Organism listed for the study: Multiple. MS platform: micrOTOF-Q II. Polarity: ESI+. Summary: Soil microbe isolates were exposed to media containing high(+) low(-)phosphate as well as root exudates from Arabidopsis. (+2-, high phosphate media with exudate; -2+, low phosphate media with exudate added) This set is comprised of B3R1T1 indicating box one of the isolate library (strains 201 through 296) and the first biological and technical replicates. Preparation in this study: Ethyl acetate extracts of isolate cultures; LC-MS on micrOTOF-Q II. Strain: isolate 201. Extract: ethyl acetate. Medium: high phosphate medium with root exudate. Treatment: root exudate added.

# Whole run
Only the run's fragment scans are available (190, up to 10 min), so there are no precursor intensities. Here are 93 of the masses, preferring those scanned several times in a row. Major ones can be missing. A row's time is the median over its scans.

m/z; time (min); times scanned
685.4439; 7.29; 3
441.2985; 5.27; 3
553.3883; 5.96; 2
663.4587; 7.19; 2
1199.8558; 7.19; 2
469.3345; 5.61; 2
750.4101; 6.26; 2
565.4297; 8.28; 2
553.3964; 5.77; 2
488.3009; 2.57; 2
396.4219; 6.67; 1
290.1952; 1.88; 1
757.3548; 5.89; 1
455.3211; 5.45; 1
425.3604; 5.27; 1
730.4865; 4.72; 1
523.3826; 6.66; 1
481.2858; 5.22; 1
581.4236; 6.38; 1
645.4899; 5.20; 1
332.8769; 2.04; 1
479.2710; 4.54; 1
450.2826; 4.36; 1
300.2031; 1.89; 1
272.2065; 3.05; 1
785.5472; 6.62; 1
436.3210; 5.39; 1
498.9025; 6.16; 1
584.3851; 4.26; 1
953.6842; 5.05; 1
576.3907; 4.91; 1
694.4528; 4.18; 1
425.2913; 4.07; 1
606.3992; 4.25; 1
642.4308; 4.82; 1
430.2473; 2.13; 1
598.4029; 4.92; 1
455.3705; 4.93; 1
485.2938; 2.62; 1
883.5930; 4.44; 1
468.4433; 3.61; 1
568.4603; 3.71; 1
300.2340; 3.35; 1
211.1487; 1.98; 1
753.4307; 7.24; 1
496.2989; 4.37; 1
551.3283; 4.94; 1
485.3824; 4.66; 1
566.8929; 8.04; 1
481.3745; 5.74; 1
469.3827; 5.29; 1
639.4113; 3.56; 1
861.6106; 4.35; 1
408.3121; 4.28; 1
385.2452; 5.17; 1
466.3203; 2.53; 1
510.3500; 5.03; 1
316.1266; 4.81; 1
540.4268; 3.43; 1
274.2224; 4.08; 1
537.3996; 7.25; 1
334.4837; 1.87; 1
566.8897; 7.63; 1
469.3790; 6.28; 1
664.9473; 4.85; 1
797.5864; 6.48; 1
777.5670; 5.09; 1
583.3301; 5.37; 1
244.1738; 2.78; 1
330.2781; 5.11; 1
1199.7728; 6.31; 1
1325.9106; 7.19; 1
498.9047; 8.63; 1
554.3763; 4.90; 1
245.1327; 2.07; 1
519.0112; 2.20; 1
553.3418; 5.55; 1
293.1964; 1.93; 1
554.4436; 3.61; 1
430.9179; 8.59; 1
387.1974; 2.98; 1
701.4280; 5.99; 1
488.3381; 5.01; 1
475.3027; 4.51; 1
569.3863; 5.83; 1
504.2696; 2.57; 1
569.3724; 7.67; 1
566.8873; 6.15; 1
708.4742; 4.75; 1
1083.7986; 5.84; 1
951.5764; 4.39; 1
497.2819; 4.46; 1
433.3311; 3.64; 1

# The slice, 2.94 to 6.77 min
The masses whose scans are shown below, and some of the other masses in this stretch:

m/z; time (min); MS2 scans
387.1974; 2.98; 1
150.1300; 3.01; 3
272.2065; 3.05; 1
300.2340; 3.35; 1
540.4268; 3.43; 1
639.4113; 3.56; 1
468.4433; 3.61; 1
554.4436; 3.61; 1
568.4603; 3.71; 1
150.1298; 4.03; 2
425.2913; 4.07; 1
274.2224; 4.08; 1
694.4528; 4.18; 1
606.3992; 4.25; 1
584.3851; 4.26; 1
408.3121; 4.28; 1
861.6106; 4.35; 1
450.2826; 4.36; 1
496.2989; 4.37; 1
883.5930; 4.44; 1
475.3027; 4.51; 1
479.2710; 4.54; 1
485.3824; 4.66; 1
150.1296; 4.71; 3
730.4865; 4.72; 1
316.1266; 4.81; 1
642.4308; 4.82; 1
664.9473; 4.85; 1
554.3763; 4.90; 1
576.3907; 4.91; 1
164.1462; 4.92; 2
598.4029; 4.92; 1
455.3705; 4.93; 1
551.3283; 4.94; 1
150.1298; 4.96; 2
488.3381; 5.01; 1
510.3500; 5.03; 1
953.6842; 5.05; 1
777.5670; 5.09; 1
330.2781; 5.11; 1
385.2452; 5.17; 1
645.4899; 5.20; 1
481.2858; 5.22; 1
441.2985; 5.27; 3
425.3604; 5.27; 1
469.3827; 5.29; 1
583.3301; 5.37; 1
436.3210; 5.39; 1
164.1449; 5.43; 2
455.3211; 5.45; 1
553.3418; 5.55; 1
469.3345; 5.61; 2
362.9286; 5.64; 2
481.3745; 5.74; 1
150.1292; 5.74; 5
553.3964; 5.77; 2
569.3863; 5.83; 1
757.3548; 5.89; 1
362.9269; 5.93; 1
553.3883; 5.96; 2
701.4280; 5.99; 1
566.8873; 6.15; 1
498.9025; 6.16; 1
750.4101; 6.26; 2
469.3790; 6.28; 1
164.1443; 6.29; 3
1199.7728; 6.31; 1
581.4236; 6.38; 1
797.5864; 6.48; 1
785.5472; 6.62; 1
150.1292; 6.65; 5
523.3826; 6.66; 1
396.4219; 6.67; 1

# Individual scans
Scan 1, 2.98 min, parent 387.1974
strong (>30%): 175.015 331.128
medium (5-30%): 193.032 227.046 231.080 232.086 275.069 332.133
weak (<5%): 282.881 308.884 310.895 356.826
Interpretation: Ion formula probably C19H32O6P+.
Peak formulas, by exact mass: 331.128: C15H24O6P+ (loss of C4H8); 275.069: C11H16O6P+; 231.080: C10H16O4P+; 227.046: C10H12O4P+; 175.015: C6H8O4P+
Ranked candidates for C19H31O6P [M+H]+: CC(C)(C)c1ccc(OP2(=O)OCC(CO)(CO)CO2)c(C(C)(C)C)c1 (in silico), p=18%; other, p=82%

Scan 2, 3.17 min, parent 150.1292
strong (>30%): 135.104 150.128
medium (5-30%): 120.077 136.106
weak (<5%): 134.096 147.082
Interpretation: Ion formula probably C10H16N+.
Peak formulas, by exact mass: 150.128: C10H16N+ (precursor); 134.096: C9H12N+ (loss of CH4)

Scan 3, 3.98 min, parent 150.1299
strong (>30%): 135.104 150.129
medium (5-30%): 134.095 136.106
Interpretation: Ion formula probably C10H16N+.
Peak formulas, by exact mass: 150.129: C10H16N+ (precursor); 134.095: C9H12N+ (loss of CH4)

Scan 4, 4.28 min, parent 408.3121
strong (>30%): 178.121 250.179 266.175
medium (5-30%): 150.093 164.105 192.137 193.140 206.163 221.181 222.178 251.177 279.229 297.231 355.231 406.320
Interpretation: Ion formula probably C24H42NO4+.
Peak formulas, by exact mass: 279.229: C18H31O2+; 266.175: C15H24NO3+; 250.179: C15H24NO2+; 192.137: C12H18NO+; 178.121: C11H16NO+; 150.093: C9H12NO+

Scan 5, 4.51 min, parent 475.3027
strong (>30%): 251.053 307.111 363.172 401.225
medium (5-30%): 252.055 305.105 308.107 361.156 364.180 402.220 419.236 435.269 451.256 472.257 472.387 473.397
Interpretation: Ion C28H44O4P+, likely [M+H]+ of C28H43O4P; structure open. Class: Organic phosphoric acids and derivatives. This scan alone may not settle the call.
Peak formulas, by exact mass: 435.269: C25H40O4P+ (loss of C3H4); 419.236: C24H36O4P+ (loss of C4H8); 401.225: C24H34O3P+ (loss of C4H10O); 363.172: C20H28O4P+; 361.156: C20H26O4P+; 307.111: C16H20O4P+
Ranked candidates for C28H43O4P [M+H]+: bis(2,4-ditert-butylphenyl) hydrogen phosphate, CC(C)(C)c1ccc(OP(=O)(O)Oc2ccc(C(C)(C)C)cc2C(C)(C)C)c(C(C)(C)C)c1, p=47%; other, p=53%

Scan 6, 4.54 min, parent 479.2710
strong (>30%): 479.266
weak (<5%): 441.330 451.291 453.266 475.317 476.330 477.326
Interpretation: Ion formula probably C28H41NaO3P+. This ion alone may not settle the call.

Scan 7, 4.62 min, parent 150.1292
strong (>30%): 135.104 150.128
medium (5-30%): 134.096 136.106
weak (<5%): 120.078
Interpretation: Ion formula probably C10H16N+.
Peak formulas, by exact mass: 150.128: C10H16N+ (precursor); 134.096: C9H12N+ (loss of CH4)

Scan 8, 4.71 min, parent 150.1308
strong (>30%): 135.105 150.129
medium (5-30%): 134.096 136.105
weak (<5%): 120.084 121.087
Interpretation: Ion formula probably C10H16N+.
Peak formulas, by exact mass: 150.129: C10H16N+ (precursor); 134.096: C9H12N+ (loss of CH4)

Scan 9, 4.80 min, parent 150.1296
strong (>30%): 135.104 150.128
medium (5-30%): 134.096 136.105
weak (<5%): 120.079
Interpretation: Ion formula probably C10H16N+.
Peak formulas, by exact mass: 150.128: C10H16N+ (precursor); 134.096: C9H12N+ (loss of CH4); 120.079: C8H10N+ (loss of C2H6)

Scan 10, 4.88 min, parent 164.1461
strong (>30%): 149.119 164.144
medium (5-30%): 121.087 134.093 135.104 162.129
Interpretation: Ion C11H18N+, likely [M+H]+ of C11H17N; structure open.

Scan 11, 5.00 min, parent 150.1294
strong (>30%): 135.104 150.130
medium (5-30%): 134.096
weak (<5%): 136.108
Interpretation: Ion formula probably C10H16N+.
Peak formulas, by exact mass: 150.130: C10H16N+ (precursor); 134.096: C9H12N+ (loss of CH4)

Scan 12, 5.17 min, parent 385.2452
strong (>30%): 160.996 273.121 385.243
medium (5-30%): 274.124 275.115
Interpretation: Ion C19H37N4S2+, likely [M+H]+ of C19H36N4S2; structure open.
Peak formulas, by exact mass: 385.243: C19H37N4S2+ (precursor); 273.121: C11H21N4S2+
Ranked candidates for C19H36N4S2 [M+H]+: 4,6-bis(octylsulfanyl)-1,3,5-triazin-2-amine, CCCCCCCCSc1nc(N)nc(SCCCCCCCC)n1, p=23%; 6-(dioctylamino)-1H-1,3,5-triazine-2,4-dithione, CCCCCCCCN(CCCCCCCC)c1nc(=S)[nH]c(=S)[nH]1, p=9%; CCCCC(CC)CSc1nc(N)nc(SCC(CC)CCCC)n1 (in silico), p=7%; 6-[bis(2-ethylhexyl)amino]-1H-1,3,5-triazine-2,4-dithione, CCCCC(CC)CN(CC(CC)CCCC)c1nc(=S)[nH]c(=S)[nH]1, p=3%; other, p=58%

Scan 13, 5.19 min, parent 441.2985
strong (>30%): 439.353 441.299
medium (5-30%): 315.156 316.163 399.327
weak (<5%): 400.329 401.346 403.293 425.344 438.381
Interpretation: Ion formula probably C26H42NaO4+.

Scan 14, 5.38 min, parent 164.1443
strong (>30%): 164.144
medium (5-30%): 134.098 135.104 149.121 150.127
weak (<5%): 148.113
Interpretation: Ion C11H18N+, likely [M+H]+ of C11H17N; structure open.
Peak formulas, by exact mass: 164.144: C11H18N+ (precursor); 148.113: C10H14N+ (loss of CH4); 134.098: C9H12N+ (loss of C2H6)

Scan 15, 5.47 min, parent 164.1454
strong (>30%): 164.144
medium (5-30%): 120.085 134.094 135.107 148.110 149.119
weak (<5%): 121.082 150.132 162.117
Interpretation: The ion is C11H18N+. This scan alone may not settle the call.

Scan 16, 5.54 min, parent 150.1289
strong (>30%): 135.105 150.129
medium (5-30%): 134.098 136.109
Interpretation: Ion formula probably C10H16N+.
Peak formulas, by exact mass: 150.129: C10H16N+ (precursor); 134.098: C9H12N+ (loss of CH4)

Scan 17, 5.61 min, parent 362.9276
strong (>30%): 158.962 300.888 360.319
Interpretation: Likely salt cluster ion. This scan alone may not settle the call.

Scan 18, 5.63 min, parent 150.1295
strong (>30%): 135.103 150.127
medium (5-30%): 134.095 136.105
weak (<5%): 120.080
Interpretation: Ion formula probably C10H16N+.
Peak formulas, by exact mass: 150.127: C10H16N+ (precursor); 134.095: C9H12N+ (loss of CH4); 120.080: C8H10N+ (loss of C2H6)

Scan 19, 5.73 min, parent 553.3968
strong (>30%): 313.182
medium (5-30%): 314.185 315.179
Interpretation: Ion formula probably C30H58NaO5S+. This scan alone may not settle the call.
Ranked candidates for C30H58O5S [M+Na]+: Didodecyl 3,3'-sulphinylbispropionate, CCCCCCCCCCCCOC(=O)CC[S+]([O-])CCC(=O)OCCCCCCCCCCCC, p=17%; other, p=83%

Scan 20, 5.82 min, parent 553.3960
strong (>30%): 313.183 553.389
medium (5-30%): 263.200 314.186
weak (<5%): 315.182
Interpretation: Ion formula probably C30H58NaO5S+. This scan alone may not settle the call.
Ranked candidates for C30H58O5S [M+Na]+: Didodecyl 3,3'-sulphinylbispropionate, CCCCCCCCCCCCOC(=O)CC[S+]([O-])CCC(=O)OCCCCCCCCCCCC, p=12%; CCCCCCCCCCCCC(C(=O)OC)S(=O)C(CCCCCCCCCCCC)C(=O)OC (in silico), p=4%; other, p=84%

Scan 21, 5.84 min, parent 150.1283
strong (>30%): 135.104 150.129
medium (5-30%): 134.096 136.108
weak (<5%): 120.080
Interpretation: Ion formula probably C10H16N+.
Peak formulas, by exact mass: 150.129: C10H16N+ (precursor); 134.096: C9H12N+ (loss of CH4); 120.080: C8H10N+ (loss of C2H6)

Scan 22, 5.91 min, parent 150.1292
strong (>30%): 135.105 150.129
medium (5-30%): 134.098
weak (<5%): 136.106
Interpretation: Ion formula probably C10H16N+.
Peak formulas, by exact mass: 150.129: C10H16N+ (precursor); 134.098: C9H12N+ (loss of CH4)

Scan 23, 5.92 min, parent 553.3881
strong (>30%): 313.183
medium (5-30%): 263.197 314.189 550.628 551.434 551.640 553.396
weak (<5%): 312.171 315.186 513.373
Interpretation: Ion formula probably C30H58NaO5S+.
Peak formulas, by exact mass: 553.396: C30H58NaO5S+ (precursor); 263.197: C15H28NaO2+
Ranked candidates for C30H58O5S [M+Na]+: Didodecyl 3,3'-sulphinylbispropionate, CCCCCCCCCCCCOC(=O)CC[S+]([O-])CCC(=O)OCCCCCCCCCCCC, p=37%; other, p=63%

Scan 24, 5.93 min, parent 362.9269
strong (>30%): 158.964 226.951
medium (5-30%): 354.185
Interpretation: Likely salt cluster ion. This scan alone may not settle the call.

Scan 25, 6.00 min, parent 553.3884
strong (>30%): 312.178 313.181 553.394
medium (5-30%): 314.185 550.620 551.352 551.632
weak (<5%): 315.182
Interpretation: Ion C30H58NaO5S+, likely [M+Na]+ of C30H58O5S; structure open.

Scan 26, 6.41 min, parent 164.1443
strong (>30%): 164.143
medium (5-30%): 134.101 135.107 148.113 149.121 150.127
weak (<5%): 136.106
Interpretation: The ion is C11H18N+. This scan alone may not settle the call.

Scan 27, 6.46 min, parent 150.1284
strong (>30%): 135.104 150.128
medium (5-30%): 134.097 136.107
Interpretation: Ion formula probably C10H16N+.
Peak formulas, by exact mass: 150.128: C10H16N+ (precursor); 134.097: C9H12N+ (loss of CH4)

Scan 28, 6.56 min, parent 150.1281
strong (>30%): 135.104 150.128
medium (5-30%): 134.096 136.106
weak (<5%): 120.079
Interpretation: Ion formula probably C10H16N+.
Peak formulas, by exact mass: 150.128: C10H16N+ (precursor); 134.096: C9H12N+ (loss of CH4); 120.079: C8H10N+ (loss of C2H6)

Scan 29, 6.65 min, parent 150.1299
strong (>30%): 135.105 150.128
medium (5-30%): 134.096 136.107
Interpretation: Ion formula probably C10H16N+.
Peak formulas, by exact mass: 150.128: C10H16N+ (precursor); 134.096: C9H12N+ (loss of CH4)

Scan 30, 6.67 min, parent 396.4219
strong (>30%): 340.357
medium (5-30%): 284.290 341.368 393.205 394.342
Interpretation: Ion formula probably C26H54NO+.
Peak formulas, by exact mass: 340.357: C22H46NO+ (loss of C4H8)
Ranked candidates for C26H53NO [M+H]+: N-butyldocosanamide, CCCCCCCCCCCCCCCCCCCCCC(=O)NCCCC, p=25%; N-(2-methylpropyl)docosanamide, CCCCCCCCCCCCCCCCCCCCCC(=O)NCC(C)C, p=9%; N-octyloctadecanamide, CCCCCCCCCCCCCCCCCC(=O)NCCCCCCCC, p=7%; N-tert-butyldocosanamide, CCCCCCCCCCCCCCCCCCCCCC(=O)NC(C)(C)C, p=6%; other, p=53%

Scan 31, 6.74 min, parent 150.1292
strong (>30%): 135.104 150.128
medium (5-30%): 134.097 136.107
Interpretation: Ion formula probably C10H16N+.
Peak formulas, by exact mass: 150.128: C10H16N+ (precursor); 134.097: C9H12N+ (loss of CH4)

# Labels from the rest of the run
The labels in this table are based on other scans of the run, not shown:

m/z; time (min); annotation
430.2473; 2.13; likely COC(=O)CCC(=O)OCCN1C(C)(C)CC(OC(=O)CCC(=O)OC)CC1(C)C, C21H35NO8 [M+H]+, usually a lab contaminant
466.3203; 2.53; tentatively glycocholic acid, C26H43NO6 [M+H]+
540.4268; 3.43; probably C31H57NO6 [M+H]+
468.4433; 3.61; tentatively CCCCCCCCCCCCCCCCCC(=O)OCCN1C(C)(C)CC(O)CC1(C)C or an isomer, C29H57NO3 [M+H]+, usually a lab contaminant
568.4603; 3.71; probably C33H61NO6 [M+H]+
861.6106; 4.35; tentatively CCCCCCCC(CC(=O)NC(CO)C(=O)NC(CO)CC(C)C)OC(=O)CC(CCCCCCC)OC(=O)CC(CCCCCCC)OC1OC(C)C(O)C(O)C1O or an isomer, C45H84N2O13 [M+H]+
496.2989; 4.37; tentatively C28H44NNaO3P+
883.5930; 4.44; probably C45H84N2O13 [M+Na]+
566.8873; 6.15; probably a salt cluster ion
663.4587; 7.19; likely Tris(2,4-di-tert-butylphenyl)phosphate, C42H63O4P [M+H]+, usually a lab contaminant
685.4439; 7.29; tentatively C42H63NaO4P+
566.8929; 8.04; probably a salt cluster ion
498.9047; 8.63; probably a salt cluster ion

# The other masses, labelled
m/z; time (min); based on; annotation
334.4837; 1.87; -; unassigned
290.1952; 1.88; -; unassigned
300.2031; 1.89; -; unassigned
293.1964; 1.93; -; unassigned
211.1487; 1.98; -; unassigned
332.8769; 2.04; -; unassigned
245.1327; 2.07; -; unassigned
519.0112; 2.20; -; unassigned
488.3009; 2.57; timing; probably [M+Na]+ of the molecule that gives 466.3203 (tentatively glycocholic acid)
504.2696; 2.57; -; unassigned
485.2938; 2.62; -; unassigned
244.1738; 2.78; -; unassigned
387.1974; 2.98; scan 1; tentatively C19H32O6P+
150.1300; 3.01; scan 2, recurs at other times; tentatively C10H16N+ (perhaps background, or a peak's tail)
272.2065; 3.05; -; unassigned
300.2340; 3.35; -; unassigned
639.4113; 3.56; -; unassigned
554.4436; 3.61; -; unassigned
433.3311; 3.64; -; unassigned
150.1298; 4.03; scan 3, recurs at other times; tentatively C10H16N+ (perhaps background, or a peak's tail)
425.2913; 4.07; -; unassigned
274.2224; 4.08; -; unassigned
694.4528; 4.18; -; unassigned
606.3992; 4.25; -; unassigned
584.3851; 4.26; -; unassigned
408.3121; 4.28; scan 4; tentatively C24H42NO4+
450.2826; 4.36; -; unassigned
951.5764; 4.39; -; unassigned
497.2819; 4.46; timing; probably [M+Na]+ of the molecule that gives 475.3027 (C28H43O4P)
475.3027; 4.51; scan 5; probably C28H43O4P [M+H]+
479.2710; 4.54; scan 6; tentatively C28H41NaO3P+
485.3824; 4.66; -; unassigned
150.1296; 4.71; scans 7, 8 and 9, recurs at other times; tentatively C10H16N+ (perhaps background, or a peak's tail)
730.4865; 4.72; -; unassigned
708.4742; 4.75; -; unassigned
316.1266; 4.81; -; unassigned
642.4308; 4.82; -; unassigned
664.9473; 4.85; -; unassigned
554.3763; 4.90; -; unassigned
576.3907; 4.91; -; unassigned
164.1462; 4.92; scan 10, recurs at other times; probably C11H17N [M+H]+ (perhaps background, or a peak's tail)
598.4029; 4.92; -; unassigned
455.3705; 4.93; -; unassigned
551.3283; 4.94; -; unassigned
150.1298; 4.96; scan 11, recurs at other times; tentatively C10H16N+ (perhaps background, or a peak's tail)
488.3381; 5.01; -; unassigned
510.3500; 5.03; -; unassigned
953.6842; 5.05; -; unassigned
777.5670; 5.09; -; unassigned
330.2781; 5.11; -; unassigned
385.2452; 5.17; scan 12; probably C19H36N4S2 [M+H]+
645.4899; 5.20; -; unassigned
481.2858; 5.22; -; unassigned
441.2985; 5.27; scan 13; tentatively C26H42NaO4+
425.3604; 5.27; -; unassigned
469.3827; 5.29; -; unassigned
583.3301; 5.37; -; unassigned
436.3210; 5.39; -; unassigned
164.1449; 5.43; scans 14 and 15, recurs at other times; probably C11H17N [M+H]+ (perhaps background, or a peak's tail)
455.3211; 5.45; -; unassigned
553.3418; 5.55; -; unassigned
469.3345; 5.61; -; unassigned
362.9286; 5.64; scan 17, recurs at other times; probably a salt cluster ion (perhaps background, or a peak's tail)
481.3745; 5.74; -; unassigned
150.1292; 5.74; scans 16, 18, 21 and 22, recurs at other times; tentatively C10H16N+ (perhaps background, or a peak's tail)
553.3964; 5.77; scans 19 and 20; tentatively C30H58NaO5S+
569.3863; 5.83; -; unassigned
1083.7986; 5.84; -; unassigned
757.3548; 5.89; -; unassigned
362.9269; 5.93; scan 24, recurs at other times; probably a salt cluster ion (perhaps background, or a peak's tail)
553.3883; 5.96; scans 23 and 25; probably C30H58O5S [M+Na]+
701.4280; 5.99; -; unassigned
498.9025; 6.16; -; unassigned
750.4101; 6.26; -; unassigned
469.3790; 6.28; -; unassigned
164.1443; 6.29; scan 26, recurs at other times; probably C11H18N+ (perhaps background, or a peak's tail)
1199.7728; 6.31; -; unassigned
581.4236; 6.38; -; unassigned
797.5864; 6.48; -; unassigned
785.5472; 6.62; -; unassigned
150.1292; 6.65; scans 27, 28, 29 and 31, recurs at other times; tentatively C10H16N+ (perhaps background, or a peak's tail)
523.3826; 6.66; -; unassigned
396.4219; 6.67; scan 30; tentatively C26H54NO+
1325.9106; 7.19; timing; probably [2M+H]+ of the molecule that gives 663.4587 (likely Tris(2,4-di-tert-butylphenyl)phosphate), usually a lab contaminant
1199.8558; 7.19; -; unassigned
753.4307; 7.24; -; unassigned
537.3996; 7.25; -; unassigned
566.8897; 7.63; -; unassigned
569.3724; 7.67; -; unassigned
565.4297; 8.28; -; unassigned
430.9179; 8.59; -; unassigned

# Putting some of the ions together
- At 2.53 min, 2 masses probably come from one molecule, tentatively glycocholic acid (C26H43NO6): 466.3203 [M+H]+ and 488.3009 [M+Na]+.
- At 4.51 min, 2 masses probably come from one molecule, C28H43O4P: 475.3027 [M+H]+ and 497.2819 [M+Na]+.
- At 7.19 min, 2 masses probably come from one molecule, likely Tris(2,4-di-tert-butylphenyl)phosphate (C42H63O4P), usually a lab contaminant: 663.4587 [M+H]+ and 1325.9106 [2M+H]+.